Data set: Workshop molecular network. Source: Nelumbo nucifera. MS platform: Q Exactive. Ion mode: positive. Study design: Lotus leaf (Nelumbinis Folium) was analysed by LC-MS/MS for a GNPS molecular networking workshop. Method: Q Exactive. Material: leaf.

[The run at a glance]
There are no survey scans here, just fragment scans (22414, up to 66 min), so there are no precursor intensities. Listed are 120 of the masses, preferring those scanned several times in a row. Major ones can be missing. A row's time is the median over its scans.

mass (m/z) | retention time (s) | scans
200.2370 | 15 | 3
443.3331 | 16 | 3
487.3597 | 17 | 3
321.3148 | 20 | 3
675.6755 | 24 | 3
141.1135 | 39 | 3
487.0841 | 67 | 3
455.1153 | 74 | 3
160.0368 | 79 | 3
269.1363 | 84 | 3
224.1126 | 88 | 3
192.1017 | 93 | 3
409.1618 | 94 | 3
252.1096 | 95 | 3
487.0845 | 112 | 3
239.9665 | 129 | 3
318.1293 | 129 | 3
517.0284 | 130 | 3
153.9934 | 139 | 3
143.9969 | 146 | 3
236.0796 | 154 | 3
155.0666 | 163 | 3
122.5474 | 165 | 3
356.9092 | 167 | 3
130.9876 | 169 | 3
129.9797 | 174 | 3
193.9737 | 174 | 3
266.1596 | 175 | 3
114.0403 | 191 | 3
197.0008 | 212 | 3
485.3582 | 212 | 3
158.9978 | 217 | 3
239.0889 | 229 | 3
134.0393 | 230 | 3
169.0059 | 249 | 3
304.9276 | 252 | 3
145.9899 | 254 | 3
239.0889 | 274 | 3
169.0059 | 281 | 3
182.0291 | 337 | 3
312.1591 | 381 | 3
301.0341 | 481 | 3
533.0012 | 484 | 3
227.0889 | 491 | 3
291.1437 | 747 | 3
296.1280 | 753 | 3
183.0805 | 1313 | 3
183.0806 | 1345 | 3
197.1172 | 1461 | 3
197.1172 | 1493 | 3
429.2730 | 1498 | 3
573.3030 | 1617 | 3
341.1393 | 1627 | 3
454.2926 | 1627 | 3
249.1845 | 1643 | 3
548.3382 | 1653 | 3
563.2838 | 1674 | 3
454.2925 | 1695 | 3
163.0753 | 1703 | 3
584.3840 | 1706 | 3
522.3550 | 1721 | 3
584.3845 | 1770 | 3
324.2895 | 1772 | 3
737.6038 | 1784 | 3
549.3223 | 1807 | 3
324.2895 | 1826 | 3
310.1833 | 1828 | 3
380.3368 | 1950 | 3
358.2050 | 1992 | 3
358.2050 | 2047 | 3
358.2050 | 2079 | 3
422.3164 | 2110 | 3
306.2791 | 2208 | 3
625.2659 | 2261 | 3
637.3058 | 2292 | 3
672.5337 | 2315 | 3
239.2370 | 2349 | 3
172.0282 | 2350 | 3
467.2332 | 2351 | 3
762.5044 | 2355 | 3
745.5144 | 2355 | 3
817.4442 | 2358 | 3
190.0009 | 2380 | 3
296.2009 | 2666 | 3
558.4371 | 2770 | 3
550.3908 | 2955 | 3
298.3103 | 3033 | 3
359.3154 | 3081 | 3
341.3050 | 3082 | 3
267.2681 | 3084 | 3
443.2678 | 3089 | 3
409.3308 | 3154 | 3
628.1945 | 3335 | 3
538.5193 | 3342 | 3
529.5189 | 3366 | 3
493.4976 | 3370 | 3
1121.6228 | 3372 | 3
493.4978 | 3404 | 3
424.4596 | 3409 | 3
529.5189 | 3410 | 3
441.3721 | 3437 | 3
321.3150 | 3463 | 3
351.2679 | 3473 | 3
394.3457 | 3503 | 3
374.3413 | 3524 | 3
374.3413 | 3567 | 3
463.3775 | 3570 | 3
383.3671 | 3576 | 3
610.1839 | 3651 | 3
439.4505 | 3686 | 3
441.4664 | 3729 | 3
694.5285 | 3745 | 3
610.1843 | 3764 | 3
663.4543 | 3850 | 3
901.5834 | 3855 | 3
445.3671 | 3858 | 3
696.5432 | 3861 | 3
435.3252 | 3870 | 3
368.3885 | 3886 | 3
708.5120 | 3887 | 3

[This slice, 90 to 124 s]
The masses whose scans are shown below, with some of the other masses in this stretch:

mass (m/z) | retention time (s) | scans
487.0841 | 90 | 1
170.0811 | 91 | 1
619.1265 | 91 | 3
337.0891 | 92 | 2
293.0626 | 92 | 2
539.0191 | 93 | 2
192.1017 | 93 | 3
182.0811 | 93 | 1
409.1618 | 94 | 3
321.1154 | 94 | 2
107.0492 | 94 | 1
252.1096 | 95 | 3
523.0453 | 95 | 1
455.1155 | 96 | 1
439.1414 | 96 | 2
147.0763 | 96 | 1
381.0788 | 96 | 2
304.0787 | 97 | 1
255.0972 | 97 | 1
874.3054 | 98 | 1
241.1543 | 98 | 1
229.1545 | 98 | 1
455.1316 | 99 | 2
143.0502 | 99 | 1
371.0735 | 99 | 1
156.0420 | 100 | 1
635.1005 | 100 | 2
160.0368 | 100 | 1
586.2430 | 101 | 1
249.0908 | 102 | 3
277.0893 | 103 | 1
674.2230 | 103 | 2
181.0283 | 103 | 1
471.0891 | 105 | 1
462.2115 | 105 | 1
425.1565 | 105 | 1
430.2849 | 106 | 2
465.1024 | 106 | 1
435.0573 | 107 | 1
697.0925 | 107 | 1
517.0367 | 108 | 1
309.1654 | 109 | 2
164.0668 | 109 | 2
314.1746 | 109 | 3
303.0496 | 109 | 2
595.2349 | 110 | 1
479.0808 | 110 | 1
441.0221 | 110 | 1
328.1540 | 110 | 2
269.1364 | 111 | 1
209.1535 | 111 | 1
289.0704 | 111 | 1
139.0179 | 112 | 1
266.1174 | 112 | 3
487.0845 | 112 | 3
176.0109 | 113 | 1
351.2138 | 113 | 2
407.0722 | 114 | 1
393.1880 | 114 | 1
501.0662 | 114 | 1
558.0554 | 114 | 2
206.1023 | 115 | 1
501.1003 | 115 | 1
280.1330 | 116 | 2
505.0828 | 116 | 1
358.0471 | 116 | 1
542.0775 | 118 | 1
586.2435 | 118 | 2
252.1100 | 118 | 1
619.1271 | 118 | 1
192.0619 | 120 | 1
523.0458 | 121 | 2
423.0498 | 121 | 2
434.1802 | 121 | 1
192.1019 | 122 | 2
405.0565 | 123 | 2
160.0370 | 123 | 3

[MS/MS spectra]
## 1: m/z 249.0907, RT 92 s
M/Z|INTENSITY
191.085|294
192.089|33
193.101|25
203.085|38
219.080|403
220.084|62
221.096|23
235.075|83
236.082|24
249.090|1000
Tentative composition C17H13O2+.
Fragment ions:
191.085 = C15H11+ loss of C2H2O2
193.101 = C15H13+ loss of C2O2
203.085 = C16H11+ loss of CH2O2
219.080 = C16H11O+ loss of CH2O
221.096 = C16H13O+ loss of CO
235.075 = C16H11O2+ loss of CH2
249.090 = precursor

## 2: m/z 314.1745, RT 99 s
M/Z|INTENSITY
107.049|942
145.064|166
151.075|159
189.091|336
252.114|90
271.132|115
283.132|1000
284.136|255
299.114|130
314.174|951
Ion formula C19H24NO3+; adduct and structure open. Likely class: Isoquinolines and derivatives.
Fragment ions:
107.049 = C7H7O+
145.064 = C10H9O+
151.075 = C9H11O2+
189.091 = C12H13O2+
314.174 = precursor

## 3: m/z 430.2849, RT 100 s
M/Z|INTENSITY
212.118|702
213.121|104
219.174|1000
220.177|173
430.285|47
Tentative composition C28H36N3O+.
Fragment ions:
212.118 = C13H14N3+
219.174 = C15H23O+
430.285 = precursor
Ranked candidates for C28H35N3O [M+H]+:
CC(C)(C)c1cc(CNC(=Nc2ccccc2)Nc2ccccc2)cc(C(C)(C)C)c1O (in silico) (0.13)
something else (0.87)

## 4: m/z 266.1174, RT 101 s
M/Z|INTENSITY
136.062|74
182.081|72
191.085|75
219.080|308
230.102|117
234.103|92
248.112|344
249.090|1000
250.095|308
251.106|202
Ion formula C17H16NO2+; adduct and structure open. Likely class: Aporphines.
Fragment ions:
191.085 = C15H11+ loss of C2H5NO2
219.080 = C16H11O+ loss of CH5NO
249.090 = C17H13O2+ loss of NH3

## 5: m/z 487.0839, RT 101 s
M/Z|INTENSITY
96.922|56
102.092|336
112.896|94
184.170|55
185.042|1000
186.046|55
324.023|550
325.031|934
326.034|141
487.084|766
Tentative composition C21H20NaO12+. This scan alone may not settle the call.

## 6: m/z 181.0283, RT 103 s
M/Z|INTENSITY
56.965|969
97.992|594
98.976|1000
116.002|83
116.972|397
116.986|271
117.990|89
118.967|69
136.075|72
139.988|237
Likely calcium adduct ion: CaC6H9N2O2+.

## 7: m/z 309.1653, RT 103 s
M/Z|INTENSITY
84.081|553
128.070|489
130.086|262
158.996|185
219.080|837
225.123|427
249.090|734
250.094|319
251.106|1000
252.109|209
Ion C12H25N2O7+, likely [M+H]+ of C12H24N2O7; structure open. Much of the strong signal is not assigned to this ion.

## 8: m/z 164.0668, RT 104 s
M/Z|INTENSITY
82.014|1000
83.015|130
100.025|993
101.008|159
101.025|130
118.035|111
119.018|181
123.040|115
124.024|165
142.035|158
Not annotated.

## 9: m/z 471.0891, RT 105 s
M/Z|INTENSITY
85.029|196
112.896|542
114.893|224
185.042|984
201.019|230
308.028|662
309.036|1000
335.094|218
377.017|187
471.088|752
Low-mass fragments fit 85.029 C4H5O2+. Formula candidates: C19H23N2O8S2+, score 0.29.

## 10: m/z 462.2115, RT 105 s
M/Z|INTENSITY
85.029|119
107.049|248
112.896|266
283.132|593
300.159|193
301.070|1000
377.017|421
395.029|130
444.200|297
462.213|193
Ion formula C24H32NO8+; adduct and structure open.

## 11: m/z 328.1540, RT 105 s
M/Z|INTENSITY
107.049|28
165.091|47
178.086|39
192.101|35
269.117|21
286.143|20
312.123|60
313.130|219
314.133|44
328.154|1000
Ion C19H22NO4+, likely [M+H]+ of C19H21NO4; structure open.

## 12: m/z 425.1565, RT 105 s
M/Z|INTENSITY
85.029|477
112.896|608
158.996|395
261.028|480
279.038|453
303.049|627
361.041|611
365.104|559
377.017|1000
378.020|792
Low-mass fragments fit 85.029 C4H5O2+.

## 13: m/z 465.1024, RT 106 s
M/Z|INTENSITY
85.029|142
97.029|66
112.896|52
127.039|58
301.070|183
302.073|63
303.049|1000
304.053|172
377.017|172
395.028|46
Tentative composition C21H21O12+. Another ion of the same compound would help confirm this.

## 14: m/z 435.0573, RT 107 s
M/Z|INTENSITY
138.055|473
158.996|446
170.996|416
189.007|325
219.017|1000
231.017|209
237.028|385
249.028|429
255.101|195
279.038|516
Reads as metal adduct ion.

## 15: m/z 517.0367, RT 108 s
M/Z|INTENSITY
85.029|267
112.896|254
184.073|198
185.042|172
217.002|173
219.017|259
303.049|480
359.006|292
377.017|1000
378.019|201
Low-mass fragments fit 85.029 C4H5O2+. Formula candidates: C22H17N2O9S2+, score 0.33.

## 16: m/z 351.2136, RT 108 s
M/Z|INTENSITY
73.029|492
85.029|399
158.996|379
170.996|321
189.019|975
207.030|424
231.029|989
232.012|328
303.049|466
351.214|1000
Low-mass fragments fit 85.029 C4H5O2+, 73.029 C3H5O2+.

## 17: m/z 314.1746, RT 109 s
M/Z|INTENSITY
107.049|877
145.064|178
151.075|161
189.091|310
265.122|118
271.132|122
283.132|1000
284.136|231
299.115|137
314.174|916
Ion formula C19H24NO3+; adduct and structure open. Likely class: Isoquinolines and derivatives.
Fragment ions:
107.049 = C7H7O+
145.064 = C10H9O+
151.075 = C9H11O2+
189.091 = C12H13O2+
265.122 = C18H17O2+
314.174 = precursor

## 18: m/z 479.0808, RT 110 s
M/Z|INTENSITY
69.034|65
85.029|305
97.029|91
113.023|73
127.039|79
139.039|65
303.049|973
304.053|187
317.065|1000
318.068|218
Ion formula C21H19O13+; adduct and structure open.

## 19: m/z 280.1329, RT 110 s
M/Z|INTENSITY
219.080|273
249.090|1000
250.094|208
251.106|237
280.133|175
Ion formula C18H18NO2+; adduct and structure open. Likely class: Aporphines.
Fragment ions:
219.080 = C16H11O+ loss of C2H7NO
249.090 = C17H13O2+ loss of CH5N
251.106 = C17H15O2+ loss of CH3N
280.133 = precursor

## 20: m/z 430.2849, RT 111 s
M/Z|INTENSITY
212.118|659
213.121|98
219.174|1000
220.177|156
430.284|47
Tentative composition C28H36N3O+.
Fragment ions:
212.118 = C13H14N3+
219.174 = C15H23O+
430.284 = precursor
Ranked candidates for C28H35N3O [M+H]+:
CC(C)(C)c1cc(CNC(=Nc2ccccc2)Nc2ccccc2)cc(C(C)(C)C)c1O (in silico) (0.13)
something else (0.87)

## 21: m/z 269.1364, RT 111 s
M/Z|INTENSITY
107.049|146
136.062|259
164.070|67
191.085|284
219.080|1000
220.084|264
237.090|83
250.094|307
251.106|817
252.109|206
Likely calcium adduct ion: CaC12H25N2S+.

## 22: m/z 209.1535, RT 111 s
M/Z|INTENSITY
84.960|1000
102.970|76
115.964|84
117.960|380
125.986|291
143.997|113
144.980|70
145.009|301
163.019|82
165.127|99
Tentative composition C13H21O2+. Much of the strong signal is not assigned to this ion.

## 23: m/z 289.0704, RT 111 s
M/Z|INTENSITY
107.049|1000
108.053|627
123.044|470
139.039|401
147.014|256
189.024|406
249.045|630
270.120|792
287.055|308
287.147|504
Low-mass fragments fit 139.039 C7H7O3+, 123.044 C7H7O2+, 107.049 C7H7O+.

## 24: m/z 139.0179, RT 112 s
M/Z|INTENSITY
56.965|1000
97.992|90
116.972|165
Reads as inorganic or metal-containing ion.

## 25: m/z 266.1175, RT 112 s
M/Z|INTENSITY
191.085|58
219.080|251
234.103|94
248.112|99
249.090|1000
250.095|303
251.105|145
Ion formula C17H16NO2+; adduct and structure open. Likely class: Aporphines.
Fragment ions:
191.085 = C15H11+ loss of C2H5NO2
219.080 = C16H11O+ loss of CH5NO
249.090 = C17H13O2+ loss of NH3

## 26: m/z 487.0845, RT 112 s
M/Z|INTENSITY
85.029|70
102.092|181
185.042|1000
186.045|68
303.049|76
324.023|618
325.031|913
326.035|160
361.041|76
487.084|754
[M+Na]+ of C21H20O12; probably Hyperoside, O=c1c(OC2OC(CO)C(O)C(O)C2O)c(-c2ccc(O)c(O)c2)oc2cc(O)cc(O)c12 or a near isomer.

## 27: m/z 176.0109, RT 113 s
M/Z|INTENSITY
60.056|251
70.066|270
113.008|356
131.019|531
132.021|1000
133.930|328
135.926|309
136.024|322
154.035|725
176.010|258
Precursor loses CO2 to 132.021.

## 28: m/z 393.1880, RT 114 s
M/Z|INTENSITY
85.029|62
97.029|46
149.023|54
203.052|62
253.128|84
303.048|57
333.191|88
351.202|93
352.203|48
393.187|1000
Tentative composition C19H30NaO7+.

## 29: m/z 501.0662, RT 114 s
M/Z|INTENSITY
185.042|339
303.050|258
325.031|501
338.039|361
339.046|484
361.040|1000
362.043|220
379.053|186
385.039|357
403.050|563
Not annotated.

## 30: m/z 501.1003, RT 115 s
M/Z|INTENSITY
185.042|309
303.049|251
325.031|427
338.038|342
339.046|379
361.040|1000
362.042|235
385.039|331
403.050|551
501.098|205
Tentatively Rhamnetin 3-galactoside, COc1cc(O)c2c(=O)c(OC3OC(CO)C(O)C(O)C3O)c(-c3ccc(O)c(O)c3)oc2c1 or a related isomer (C22H22O12, [M+Na]+). Likely class: Flavonoids.
Fragment ions:
185.042 = C6H10NaO5+
325.031 = C15H10NaO7+
361.040 = C13H13O12+
385.039 = C15H13O12+
501.098 = precursor

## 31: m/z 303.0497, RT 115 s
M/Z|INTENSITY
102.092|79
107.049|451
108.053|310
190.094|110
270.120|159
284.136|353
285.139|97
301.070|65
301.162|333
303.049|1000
Low-mass fragments fit 107.049 C7H7O+, 102.092 C5H12NO+.

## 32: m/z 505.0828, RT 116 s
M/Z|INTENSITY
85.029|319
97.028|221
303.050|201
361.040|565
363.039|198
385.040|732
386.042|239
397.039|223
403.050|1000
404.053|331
Low-mass fragments fit 97.028 C5H5O2+, 85.029 C4H5O2+.

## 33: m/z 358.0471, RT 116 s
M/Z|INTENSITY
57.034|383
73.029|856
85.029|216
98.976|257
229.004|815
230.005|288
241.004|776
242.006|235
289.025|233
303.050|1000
Precursor loses C5H7NO3 to 229.004. Low-mass fragments fit 85.029 C4H5O2+.

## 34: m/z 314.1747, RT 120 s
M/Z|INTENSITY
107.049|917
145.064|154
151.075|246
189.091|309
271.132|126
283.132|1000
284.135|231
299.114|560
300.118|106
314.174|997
Ion formula C19H24NO3+; adduct and structure open. Likely class: Isoquinolines and derivatives.
Fragment ions:
107.049 = C7H7O+
145.064 = C10H9O+
151.075 = C9H11O2+
189.091 = C12H13O2+
271.132 = C17H19O3+ loss of C2H5N
283.132 = C18H19O3+ loss of CH5N
314.174 = precursor

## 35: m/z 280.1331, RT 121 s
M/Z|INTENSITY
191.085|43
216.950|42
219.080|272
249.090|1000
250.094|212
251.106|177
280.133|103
Ion formula C18H18NO2+; adduct and structure open. Likely class: Aporphines.
Fragment ions:
191.085 = C15H11+ loss of C3H7NO2
219.080 = C16H11O+ loss of C2H7NO
249.090 = C17H13O2+ loss of CH5N
251.106 = C17H15O2+ loss of CH3N
280.133 = precursor

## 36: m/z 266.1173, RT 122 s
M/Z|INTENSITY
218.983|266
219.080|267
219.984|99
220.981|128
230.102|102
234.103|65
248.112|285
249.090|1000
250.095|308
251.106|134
Ion formula C17H16NO2+; adduct and structure open.
Fragment ions:
219.080 = C16H11O+ loss of CH5NO
249.090 = C17H13O2+ loss of NH3

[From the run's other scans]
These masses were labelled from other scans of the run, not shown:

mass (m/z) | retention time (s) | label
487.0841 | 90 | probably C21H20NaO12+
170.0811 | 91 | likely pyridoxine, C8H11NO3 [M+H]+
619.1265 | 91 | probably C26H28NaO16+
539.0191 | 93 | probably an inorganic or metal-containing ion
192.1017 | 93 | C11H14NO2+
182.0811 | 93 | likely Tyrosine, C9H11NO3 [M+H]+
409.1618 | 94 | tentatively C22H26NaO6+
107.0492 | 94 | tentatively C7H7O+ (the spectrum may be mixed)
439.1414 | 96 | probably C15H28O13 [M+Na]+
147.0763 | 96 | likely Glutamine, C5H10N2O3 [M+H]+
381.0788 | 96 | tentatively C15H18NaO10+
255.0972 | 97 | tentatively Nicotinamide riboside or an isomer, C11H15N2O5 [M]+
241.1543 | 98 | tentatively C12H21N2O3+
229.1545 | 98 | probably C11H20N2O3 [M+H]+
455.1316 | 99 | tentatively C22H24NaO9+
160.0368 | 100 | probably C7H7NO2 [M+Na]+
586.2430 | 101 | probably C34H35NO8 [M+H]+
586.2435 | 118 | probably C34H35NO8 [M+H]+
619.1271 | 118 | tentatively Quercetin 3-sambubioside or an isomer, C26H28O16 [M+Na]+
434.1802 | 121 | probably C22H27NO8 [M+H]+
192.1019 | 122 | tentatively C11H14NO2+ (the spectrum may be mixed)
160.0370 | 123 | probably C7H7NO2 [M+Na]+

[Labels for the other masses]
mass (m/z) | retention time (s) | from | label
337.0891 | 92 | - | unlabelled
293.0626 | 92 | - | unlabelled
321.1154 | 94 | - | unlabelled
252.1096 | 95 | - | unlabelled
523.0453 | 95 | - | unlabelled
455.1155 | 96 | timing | probably [M+K]+ of the molecule that gives 439.1414 (C15H28O13)
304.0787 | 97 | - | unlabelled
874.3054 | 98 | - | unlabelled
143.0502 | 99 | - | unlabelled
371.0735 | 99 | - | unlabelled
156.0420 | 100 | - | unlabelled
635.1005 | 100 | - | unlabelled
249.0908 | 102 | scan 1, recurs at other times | tentatively C17H13O2+ (perhaps background, or a peak's tail)
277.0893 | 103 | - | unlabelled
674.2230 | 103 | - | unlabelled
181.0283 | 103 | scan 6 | probably a calcium adduct ion
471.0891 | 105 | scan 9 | unlabelled
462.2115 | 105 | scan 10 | probably C24H32NO8+
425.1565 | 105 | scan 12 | unlabelled
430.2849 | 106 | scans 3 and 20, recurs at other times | tentatively C28H36N3O+ (perhaps background, or a peak's tail)
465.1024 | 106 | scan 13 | tentatively C21H21O12+
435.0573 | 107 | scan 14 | probably a metal adduct ion
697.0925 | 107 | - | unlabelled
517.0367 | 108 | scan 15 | unlabelled
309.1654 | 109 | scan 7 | probably C12H24N2O7 [M+H]+ (the spectrum may be mixed)
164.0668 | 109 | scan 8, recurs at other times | unlabelled (perhaps background, or a peak's tail)
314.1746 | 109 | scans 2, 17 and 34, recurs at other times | C19H24NO3+ (perhaps background, or a peak's tail)
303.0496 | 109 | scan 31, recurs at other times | unlabelled (perhaps background, or a peak's tail)
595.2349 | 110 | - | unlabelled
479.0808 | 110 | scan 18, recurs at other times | probably C21H19O13+ (perhaps background, or a peak's tail)
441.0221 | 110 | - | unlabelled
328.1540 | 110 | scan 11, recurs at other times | probably C19H21NO4 [M+H]+ (perhaps background, or a peak's tail)
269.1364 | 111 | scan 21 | probably a calcium adduct ion
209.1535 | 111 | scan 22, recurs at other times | tentatively C13H21O2+ (the spectrum may be mixed) (perhaps background, or a peak's tail)
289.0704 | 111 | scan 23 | unlabelled
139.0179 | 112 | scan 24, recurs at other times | probably an inorganic or metal-containing ion (perhaps background, or a peak's tail)
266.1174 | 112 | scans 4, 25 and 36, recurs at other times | C17H16NO2+ (perhaps background, or a peak's tail)
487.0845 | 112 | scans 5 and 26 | likely Hyperoside or an isomer, C21H20O12 [M+Na]+
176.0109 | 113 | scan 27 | unlabelled
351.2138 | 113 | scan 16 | unlabelled
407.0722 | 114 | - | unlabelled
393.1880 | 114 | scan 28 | tentatively C19H30NaO7+
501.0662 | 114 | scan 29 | unlabelled
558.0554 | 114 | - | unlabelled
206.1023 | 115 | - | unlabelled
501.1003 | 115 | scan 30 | tentatively Rhamnetin 3-galactoside or an isomer, C22H22O12 [M+Na]+
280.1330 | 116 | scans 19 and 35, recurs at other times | C18H18NO2+ (perhaps background, or a peak's tail)
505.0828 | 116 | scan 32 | unlabelled
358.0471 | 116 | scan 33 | unlabelled
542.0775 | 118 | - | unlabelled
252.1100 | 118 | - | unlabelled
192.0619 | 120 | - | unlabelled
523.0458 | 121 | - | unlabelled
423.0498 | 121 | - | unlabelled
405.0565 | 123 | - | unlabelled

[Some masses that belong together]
- At 96 s, 2 masses probably come from one molecule, C15H28O13: 439.1414 [M+Na]+ and 455.1155 [M+K]+.